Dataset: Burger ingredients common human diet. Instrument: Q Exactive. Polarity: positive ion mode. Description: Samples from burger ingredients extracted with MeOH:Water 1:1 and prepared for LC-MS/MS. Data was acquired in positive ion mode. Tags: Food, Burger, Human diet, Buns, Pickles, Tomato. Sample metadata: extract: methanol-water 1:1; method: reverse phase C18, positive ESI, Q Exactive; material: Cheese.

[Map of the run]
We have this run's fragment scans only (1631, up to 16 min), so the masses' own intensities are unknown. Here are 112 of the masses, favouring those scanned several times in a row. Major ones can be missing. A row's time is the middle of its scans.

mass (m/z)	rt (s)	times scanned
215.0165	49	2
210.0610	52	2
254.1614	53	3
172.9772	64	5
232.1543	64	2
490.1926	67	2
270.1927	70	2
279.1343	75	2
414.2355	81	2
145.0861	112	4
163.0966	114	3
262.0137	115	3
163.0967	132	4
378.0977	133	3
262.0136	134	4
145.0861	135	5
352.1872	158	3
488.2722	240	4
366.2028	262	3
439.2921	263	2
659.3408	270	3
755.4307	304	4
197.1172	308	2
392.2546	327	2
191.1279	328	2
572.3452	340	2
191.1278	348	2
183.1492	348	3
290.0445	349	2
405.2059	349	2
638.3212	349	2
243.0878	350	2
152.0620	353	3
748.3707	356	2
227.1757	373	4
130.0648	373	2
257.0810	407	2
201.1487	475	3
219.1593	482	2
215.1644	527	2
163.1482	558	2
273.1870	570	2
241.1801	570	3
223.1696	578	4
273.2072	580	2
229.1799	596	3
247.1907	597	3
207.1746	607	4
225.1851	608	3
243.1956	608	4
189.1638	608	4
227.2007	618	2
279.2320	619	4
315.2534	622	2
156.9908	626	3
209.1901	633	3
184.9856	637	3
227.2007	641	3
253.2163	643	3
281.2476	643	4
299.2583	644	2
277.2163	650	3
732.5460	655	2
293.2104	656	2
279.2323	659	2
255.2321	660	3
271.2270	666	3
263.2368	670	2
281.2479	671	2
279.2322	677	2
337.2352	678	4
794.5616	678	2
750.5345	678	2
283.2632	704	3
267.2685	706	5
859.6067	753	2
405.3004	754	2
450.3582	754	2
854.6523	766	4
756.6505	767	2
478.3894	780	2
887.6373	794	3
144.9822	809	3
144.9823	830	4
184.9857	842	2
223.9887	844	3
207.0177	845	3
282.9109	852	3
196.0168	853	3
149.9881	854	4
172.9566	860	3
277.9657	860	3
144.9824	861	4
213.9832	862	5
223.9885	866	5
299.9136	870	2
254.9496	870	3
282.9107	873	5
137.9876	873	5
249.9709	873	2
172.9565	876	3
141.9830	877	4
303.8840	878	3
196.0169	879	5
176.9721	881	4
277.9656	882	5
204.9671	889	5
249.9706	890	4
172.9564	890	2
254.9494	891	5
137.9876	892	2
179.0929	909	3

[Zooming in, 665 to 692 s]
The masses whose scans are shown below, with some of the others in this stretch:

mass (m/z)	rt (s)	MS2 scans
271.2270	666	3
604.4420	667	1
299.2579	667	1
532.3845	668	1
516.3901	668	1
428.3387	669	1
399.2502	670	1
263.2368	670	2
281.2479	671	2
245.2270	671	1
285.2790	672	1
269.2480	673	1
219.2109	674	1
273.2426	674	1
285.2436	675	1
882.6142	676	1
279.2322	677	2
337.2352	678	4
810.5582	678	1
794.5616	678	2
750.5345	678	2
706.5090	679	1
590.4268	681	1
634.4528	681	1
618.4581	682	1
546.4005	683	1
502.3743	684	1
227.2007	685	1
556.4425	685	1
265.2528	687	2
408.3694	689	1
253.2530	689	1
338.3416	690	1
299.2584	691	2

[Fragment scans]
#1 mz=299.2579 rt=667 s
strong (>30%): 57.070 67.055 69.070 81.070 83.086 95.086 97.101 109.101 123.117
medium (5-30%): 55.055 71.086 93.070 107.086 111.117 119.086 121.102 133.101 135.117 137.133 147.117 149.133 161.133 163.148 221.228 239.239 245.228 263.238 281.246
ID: The ion is C18H35O3+.
Fragment ions: 55.055 = C4H7+ | 57.070 = C4H9+ | 67.055 = C5H7+ | 69.070 = C5H9+ | 71.086 = C5H11+ | 81.070 = C6H9+ | 83.086 = C6H11+ | 93.070 = C7H9+ | 95.086 = C7H11+ | 97.101 = C7H13+ | 107.086 = C8H11+ | 109.101 = C8H13+ | 111.117 = C8H15+ | 119.086 = C9H11+ | 121.102 = C9H13+ | 123.117 = C9H15+ | 133.101 = C10H13+ | 135.117 = C10H15+ | 137.133 = C10H17+ | 147.117 = C11H15+ | 149.133 = C11H17+ | 161.133 = C12H17+ | 163.148 = C12H19+ | 221.228 = C16H29+ loss of C2H6O3 | 245.228 = C18H29+ loss of 3 H2O | 263.238 = C18H31O+ loss of 2 H2O

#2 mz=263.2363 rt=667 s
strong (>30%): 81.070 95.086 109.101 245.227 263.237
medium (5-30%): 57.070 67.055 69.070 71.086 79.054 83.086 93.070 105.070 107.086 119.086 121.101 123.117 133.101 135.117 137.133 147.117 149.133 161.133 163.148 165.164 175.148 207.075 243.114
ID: The ion is C18H31O+. Class: Fatty Acyls.
Fragment ions: 57.070 = C4H9+ | 67.055 = C5H7+ | 69.070 = C5H9+ | 71.086 = C5H11+ | 79.054 = C6H7+ | 81.070 = C6H9+ | 83.086 = C6H11+ | 93.070 = C7H9+ | 95.086 = C7H11+ | 105.070 = C8H9+ | 107.086 = C8H11+ | 109.101 = C8H13+ | 119.086 = C9H11+ | 121.101 = C9H13+ | 123.117 = C9H15+ | 133.101 = C10H13+ | 135.117 = C10H15+ | 137.133 = C10H17+ | 147.117 = C11H15+ | 149.133 = C11H17+ | 161.133 = C12H17+ | 163.148 = C12H19+ | 165.164 = C12H21+ loss of C6H10O | 175.148 = C13H19+ loss of C5H12O | 245.227 = C18H29+ loss of H2O | 263.237 = C18H31O+ precursor

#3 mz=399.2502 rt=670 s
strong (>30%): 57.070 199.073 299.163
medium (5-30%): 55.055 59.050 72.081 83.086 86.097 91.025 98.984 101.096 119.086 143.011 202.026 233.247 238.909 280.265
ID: By mass alone: 101.096 C6H13O+, 86.097 C5H12N+, 83.086 C6H11+, 72.081 C4H10N+.

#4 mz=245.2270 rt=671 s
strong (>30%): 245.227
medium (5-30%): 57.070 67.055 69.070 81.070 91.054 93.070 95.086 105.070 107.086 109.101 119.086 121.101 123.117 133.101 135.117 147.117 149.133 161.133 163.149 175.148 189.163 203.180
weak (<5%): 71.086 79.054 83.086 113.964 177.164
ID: The ion is C18H29+.
Fragment ions: 57.070 = C4H9+ | 67.055 = C5H7+ | 69.070 = C5H9+ | 71.086 = C5H11+ | 79.054 = C6H7+ | 81.070 = C6H9+ | 83.086 = C6H11+ | 91.054 = C7H7+ | 93.070 = C7H9+ | 95.086 = C7H11+ | 105.070 = C8H9+ | 107.086 = C8H11+ | 109.101 = C8H13+ | 119.086 = C9H11+ | 121.101 = C9H13+ | 123.117 = C9H15+ | 133.101 = C10H13+ | 135.117 = C10H15+ | 147.117 = C11H15+ loss of C7H14 | 149.133 = C11H17+ loss of C7H12 | 161.133 = C12H17+ loss of C6H12 | 163.149 = C12H19+ loss of C6H10 | 175.148 = C13H19+ loss of C5H10 | 177.164 = C13H21+ loss of C5H8 | 189.163 = C14H21+ loss of C4H8 | 203.180 = C15H23+ loss of C3H6 | 245.227 = C18H29+ precursor

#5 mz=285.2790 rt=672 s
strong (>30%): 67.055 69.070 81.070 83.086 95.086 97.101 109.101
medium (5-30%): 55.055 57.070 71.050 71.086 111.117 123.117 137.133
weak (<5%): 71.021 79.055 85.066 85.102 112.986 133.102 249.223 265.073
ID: The ion is C18H37O2+. Class: Fatty Acyls.
Fragment ions: 55.055 = C4H7+ | 57.070 = C4H9+ | 67.055 = C5H7+ | 69.070 = C5H9+ | 71.050 = C4H7O+ | 71.086 = C5H11+ | 81.070 = C6H9+ | 83.086 = C6H11+ | 85.066 = C5H9O+ | 95.086 = C7H11+ | 97.101 = C7H13+ | 109.101 = C8H13+ | 111.117 = C8H15+ | 123.117 = C9H15+ | 137.133 = C10H17+

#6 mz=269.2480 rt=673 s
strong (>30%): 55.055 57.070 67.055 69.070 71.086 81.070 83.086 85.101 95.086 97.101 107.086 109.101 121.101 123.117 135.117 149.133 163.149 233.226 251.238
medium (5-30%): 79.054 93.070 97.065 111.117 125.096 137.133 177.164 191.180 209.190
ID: The ion is C17H33O2+. Class: Fatty Acyls.
Possible structures for C17H34O3 [M+H-H2O]+ (probability): methyl 7-hydroxyhexadecanoate, CCCCCCCCCC(O)CCCCCC(=O)OC (0.07) | methyl 10-hydroxyhexadecanoate, CCCCCCC(O)CCCCCCCCC(=O)OC (0.07) | methyl 8-hydroxyhexadecanoate, CCCCCCCCC(O)CCCCCCC(=O)OC (0.06) | methyl 6-hydroxyhexadecanoate, CCCCCCCCCCC(O)CCCCC(=O)OC (0.05) | methyl 9-hydroxyhexadecanoate, CCCCCCCC(O)CCCCCCCC(=O)OC (0.03) | not listed (0.72)
Fragment ions: 55.055 = C4H7+ | 57.070 = C4H9+ | 67.055 = C5H7+ | 69.070 = C5H9+ | 71.086 = C5H11+ | 79.054 = C6H7+ | 81.070 = C6H9+ | 83.086 = C6H11+ | 85.101 = C6H13+ | 93.070 = C7H9+ | 95.086 = C7H11+ | 97.065 = C6H9O+ | 97.101 = C7H13+ | 107.086 = C8H11+ | 109.101 = C8H13+ | 111.117 = C8H15+ | 121.101 = C9H13+ | 123.117 = C9H15+ | 125.096 = C8H13O+ | 135.117 = C10H15+ | 137.133 = C10H17+ | 191.180 = C14H23+ | 209.190 = C14H25O+ loss of C3H8O | 233.226 = C17H29+ loss of 2 H2O | 251.238 = C17H31O+ loss of H2O

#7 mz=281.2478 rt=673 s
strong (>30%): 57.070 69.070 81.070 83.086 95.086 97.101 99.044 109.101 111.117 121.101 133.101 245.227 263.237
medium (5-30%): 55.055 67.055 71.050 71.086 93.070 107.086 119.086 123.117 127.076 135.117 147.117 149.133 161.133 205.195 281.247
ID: The ion is C18H33O2+.
Fragment ions: 55.055 = C4H7+ | 57.070 = C4H9+ | 67.055 = C5H7+ | 69.070 = C5H9+ | 71.050 = C4H7O+ | 71.086 = C5H11+ | 81.070 = C6H9+ | 83.086 = C6H11+ | 93.070 = C7H9+ | 95.086 = C7H11+ | 97.101 = C7H13+ | 99.044 = C5H7O2+ | 107.086 = C8H11+ | 109.101 = C8H13+ | 111.117 = C8H15+ | 119.086 = C9H11+ | 121.101 = C9H13+ | 123.117 = C9H15+ | 127.076 = C7H11O2+ | 133.101 = C10H13+ | 135.117 = C10H15+ | 147.117 = C11H15+ | 149.133 = C11H17+ | 205.195 = C15H25+ loss of C3H8O2 | 245.227 = C18H29+ loss of 2 H2O | 263.237 = C18H31O+ loss of H2O | 281.247 = C18H33O2+ precursor

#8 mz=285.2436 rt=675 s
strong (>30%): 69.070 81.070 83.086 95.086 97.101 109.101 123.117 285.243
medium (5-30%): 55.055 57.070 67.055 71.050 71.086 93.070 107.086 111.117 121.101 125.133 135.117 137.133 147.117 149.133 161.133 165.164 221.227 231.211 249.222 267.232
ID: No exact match. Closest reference: FA 16:1 ([M+H]+ 255.2319), shifted by +30.0106 (+CH2O). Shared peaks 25, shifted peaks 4. That gives C17H32O3 ([M+H]+). The link is tentative.
Fragment ions: 55.055 = C4H7+ | 57.070 = C4H9+ | 67.055 = C5H7+ | 69.070 = C5H9+ | 71.050 = C4H7O+ | 71.086 = C5H11+ | 81.070 = C6H9+ | 83.086 = C6H11+ | 93.070 = C7H9+ | 95.086 = C7H11+ | 97.101 = C7H13+ | 107.086 = C8H11+ | 109.101 = C8H13+ | 111.117 = C8H15+ | 121.101 = C9H13+ | 123.117 = C9H15+ | 125.133 = C9H17+ | 135.117 = C10H15+ | 137.133 = C10H17+ | 149.133 = C11H17+ | 165.164 = C12H21+ | 249.222 = C17H29O+ loss of 2 H2O | 267.232 = C17H31O2+ loss of H2O | 285.243 = C17H33O3+ precursor

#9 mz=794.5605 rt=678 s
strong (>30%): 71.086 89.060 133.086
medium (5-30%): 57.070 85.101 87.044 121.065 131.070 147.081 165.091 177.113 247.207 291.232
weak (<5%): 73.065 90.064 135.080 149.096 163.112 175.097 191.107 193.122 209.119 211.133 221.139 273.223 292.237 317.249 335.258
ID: Ion formula probably C39H81NNaO13+. This ion alone may not settle the call.
Fragment ions: 57.070 = C4H9+ | 71.086 = C5H11+ | 85.101 = C6H13+ | 87.044 = C4H7O2+ | 89.060 = C4H9O2+ | 121.065 = C8H9O+ | 131.070 = C6H11O3+ | 133.086 = C6H13O3+ | 147.081 = C10H11O+ | 165.091 = C10H13O2+ | 175.097 = C8H15O4+ | 177.113 = C8H17O4+ | 247.207 = C17H27O+ | 291.232 = C19H31O2+

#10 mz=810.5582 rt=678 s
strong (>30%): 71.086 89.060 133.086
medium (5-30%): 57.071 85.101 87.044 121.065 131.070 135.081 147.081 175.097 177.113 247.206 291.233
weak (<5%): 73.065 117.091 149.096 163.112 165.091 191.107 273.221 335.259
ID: Tentatively CCCCCCCCCc1ccc(OCCOCCOCCOCCOCCOCCOCCOCCOCCOCCOCCOCCOCCO)cc1 or a related isomer (C41H76O14, [M+NH4]+).
Possible structures for C41H76O14 [M+NH4]+ (probability): CCCCCCCCCc1ccc(OCCOCCOCCOCCOCCOCCOCCOCCOCCOCCOCCOCCOCCO)cc1 (0.23) | CCCCCCC(C)(C)c1ccc(OCCOCCOCCOCCOCCOCCOCCOCCOCCOCCOCCOCCOCCO)cc1 (0.05) | CCC(C)CCC(CC)c1ccc(OCCOCCOCCOCCOCCOCCOCCOCCOCCOCCOCCOCCOCCO)cc1 (0.05) | CCCCCC(C)(CC)c1ccc(OCCOCCOCCOCCOCCOCCOCCOCCOCCOCCOCCOCCOCCO)cc1 (0.03) | not listed (0.64)
Fragment ions: 57.071 = C4H9+ | 71.086 = C5H11+ | 85.101 = C6H13+ | 87.044 = C4H7O2+ | 89.060 = C4H9O2+ | 121.065 = C8H9O+ | 131.070 = C6H11O3+ | 133.086 = C6H13O3+ | 135.081 = C9H11O+ | 147.081 = C10H11O+ | 149.096 = C10H13O+ | 165.091 = C10H13O2+ | 175.097 = C8H15O4+ | 177.113 = C8H17O4+ | 247.206 = C17H27O+ | 291.233 = C19H31O2+

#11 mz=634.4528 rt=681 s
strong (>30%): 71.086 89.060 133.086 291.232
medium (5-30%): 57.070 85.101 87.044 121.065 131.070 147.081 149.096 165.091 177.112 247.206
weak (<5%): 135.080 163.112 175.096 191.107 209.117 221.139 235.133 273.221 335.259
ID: Putatively Nonoxynol-9 (C33H60O10, [M+NH4]+): CCCCCCCCCc1ccc(OCCOCCOCCOCCOCCOCCOCCOCCOCCO)cc1. Belongs to Phenol ethers.
Fragment ions: 57.070 = C4H9+ (*CCCC) | 71.086 = C5H11+ (*CCCCC) | 85.101 = C6H13+ (*CCCCCC) | 87.044 = C4H7O2+ | 89.060 = C4H9O2+ (*CCOCCO) | 121.065 = C8H9O+ | 131.070 = C6H11O3+ | 133.086 = C6H13O3+ (*CCOCCOCCO) | 135.080 = C9H11O+ | 147.081 = C10H11O+ | 149.096 = C10H13O+ | 163.112 = C11H15O+ | 165.091 = C10H13O2+ | 175.096 = C8H15O4+ | 177.112 = C8H17O4+ (*CCOCCOCCOCCO) | 191.107 = C12H15O2+ | 209.117 = C12H17O3+ | 221.139 = C10H21O5+ (*CCOCCOCCOCCOCCO) | 247.206 = C17H27O+ (*CCOc1ccc(CCCCCCCCC)cc1) | 273.221 = C19H29O+ | 291.232 = C19H31O2+ (*CCOCCOc1ccc(CCCCCCCCC)cc1) | 335.259 = C21H35O3+ (*CCOCCOCCOc1ccc(CCCCCCCCC)cc1)

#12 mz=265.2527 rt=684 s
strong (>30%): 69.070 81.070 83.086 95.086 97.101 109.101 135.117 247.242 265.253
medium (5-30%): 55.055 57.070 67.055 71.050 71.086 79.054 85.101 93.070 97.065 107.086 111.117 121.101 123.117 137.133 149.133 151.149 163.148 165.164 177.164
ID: The ion is C18H33O+. Class: Fatty Acyls.
Fragment ions: 55.055 = C4H7+ | 57.070 = C4H9+ | 67.055 = C5H7+ | 69.070 = C5H9+ | 71.050 = C4H7O+ | 71.086 = C5H11+ | 79.054 = C6H7+ | 81.070 = C6H9+ | 83.086 = C6H11+ | 85.101 = C6H13+ | 93.070 = C7H9+ | 95.086 = C7H11+ | 97.065 = C6H9O+ | 97.101 = C7H13+ | 107.086 = C8H11+ | 109.101 = C8H13+ | 111.117 = C8H15+ | 121.101 = C9H13+ | 123.117 = C9H15+ | 135.117 = C10H15+ | 137.133 = C10H17+ | 149.133 = C11H17+ | 151.149 = C11H19+ | 163.148 = C12H19+ | 165.164 = C12H21+ | 177.164 = C13H21+ loss of C5H12O | 247.242 = C18H31+ loss of H2O | 265.253 = C18H33O+ precursor

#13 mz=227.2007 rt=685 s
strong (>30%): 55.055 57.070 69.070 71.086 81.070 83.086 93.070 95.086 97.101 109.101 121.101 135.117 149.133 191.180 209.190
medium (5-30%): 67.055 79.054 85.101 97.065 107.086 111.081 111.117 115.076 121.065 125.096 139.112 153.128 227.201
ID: The ion is C14H27O2+.
Fragment ions: 55.055 = C4H7+ | 57.070 = C4H9+ | 67.055 = C5H7+ | 69.070 = C5H9+ | 71.086 = C5H11+ | 79.054 = C6H7+ | 81.070 = C6H9+ | 83.086 = C6H11+ | 85.101 = C6H13+ | 93.070 = C7H9+ | 95.086 = C7H11+ | 97.065 = C6H9O+ | 97.101 = C7H13+ | 107.086 = C8H11+ | 109.101 = C8H13+ | 111.081 = C7H11O+ | 111.117 = C8H15+ | 115.076 = C6H11O2+ | 121.101 = C9H13+ | 125.096 = C8H13O+ | 139.112 = C9H15O+ loss of C5H12O | 149.133 = C11H17+ | 153.128 = C10H17O+ loss of C4H10O | 191.180 = C14H23+ loss of 2 H2O | 209.190 = C14H25O+ loss of H2O | 227.201 = C14H27O2+ precursor

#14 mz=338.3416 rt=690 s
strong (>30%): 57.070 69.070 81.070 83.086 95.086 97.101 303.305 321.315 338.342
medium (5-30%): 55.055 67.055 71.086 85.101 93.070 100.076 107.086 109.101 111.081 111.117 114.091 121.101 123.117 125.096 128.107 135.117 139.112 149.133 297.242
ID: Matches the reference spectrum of FA 22:1 amide: C22H43NO, ion [M+H]+. The chain is known only by its carbons and double bonds. Belongs to fatty acid amide.
Fragment ions: 55.055 = C4H7+ | 57.070 = C4H9+ | 67.055 = C5H7+ | 69.070 = C5H9+ | 71.086 = C5H11+ | 81.070 = C6H9+ | 83.086 = C6H11+ | 85.101 = C6H13+ | 93.070 = C7H9+ | 95.086 = C7H11+ | 97.101 = C7H13+ | 100.076 = C5H10NO+ | 107.086 = C8H11+ | 109.101 = C8H13+ | 111.081 = C7H11O+ | 111.117 = C8H15+ | 114.091 = C6H12NO+ | 121.101 = C9H13+ | 123.117 = C9H15+ | 125.096 = C8H13O+ | 128.107 = C7H14NO+ | 135.117 = C10H15+ | 139.112 = C9H15O+ | 149.133 = C11H17+ | 303.305 = C22H39+ loss of H2O + NH3 | 338.342 = C22H44NO+ precursor

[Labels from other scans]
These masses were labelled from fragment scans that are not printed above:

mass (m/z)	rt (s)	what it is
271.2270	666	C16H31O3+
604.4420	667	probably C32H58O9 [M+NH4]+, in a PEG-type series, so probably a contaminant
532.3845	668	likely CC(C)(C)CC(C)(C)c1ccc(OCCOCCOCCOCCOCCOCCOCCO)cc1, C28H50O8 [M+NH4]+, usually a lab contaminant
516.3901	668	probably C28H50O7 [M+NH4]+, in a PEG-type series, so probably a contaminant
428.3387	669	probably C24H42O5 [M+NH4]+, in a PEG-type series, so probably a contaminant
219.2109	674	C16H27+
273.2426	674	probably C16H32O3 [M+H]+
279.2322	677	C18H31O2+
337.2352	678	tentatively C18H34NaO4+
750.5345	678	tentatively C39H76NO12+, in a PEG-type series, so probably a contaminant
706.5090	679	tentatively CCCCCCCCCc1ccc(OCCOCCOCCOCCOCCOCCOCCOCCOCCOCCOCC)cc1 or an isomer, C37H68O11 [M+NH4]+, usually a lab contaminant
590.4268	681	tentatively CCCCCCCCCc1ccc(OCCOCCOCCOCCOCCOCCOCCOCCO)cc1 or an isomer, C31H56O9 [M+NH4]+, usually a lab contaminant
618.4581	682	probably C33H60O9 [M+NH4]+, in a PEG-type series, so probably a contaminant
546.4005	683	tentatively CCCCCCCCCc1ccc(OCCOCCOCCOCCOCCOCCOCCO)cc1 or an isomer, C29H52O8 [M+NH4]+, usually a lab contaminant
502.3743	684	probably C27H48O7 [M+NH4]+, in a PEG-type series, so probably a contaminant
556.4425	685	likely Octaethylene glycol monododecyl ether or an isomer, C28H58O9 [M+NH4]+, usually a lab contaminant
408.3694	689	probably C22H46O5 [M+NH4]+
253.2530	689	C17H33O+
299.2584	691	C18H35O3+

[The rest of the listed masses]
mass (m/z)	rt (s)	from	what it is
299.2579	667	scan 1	C18H35O3+
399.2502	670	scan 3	unknown
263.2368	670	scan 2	C18H31O+
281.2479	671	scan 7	C18H33O2+
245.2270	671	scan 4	C18H29+
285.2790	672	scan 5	C18H37O2+
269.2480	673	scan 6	C17H33O2+
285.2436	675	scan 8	probably C17H32O3 [M+H]+
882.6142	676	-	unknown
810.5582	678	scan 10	tentatively CCCCCCCCCc1ccc(OCCOCCOCCOCCOCCOCCOCCOCCOCCOCCOCCOCCOCCO)cc1 or an isomer, C41H76O14 [M+NH4]+, usually a lab contaminant
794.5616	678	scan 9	tentatively C39H81NNaO13+, in a PEG-type series, so probably a contaminant
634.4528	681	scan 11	putatively Nonoxynol-9, C33H60O10 [M+NH4]+, usually a lab contaminant
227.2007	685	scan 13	C14H27O2+
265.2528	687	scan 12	C18H33O+
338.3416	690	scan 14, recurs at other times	putatively FA 22:1 amide, C22H43NO [M+H]+, usually a lab contaminant (perhaps background, or a peak's tail)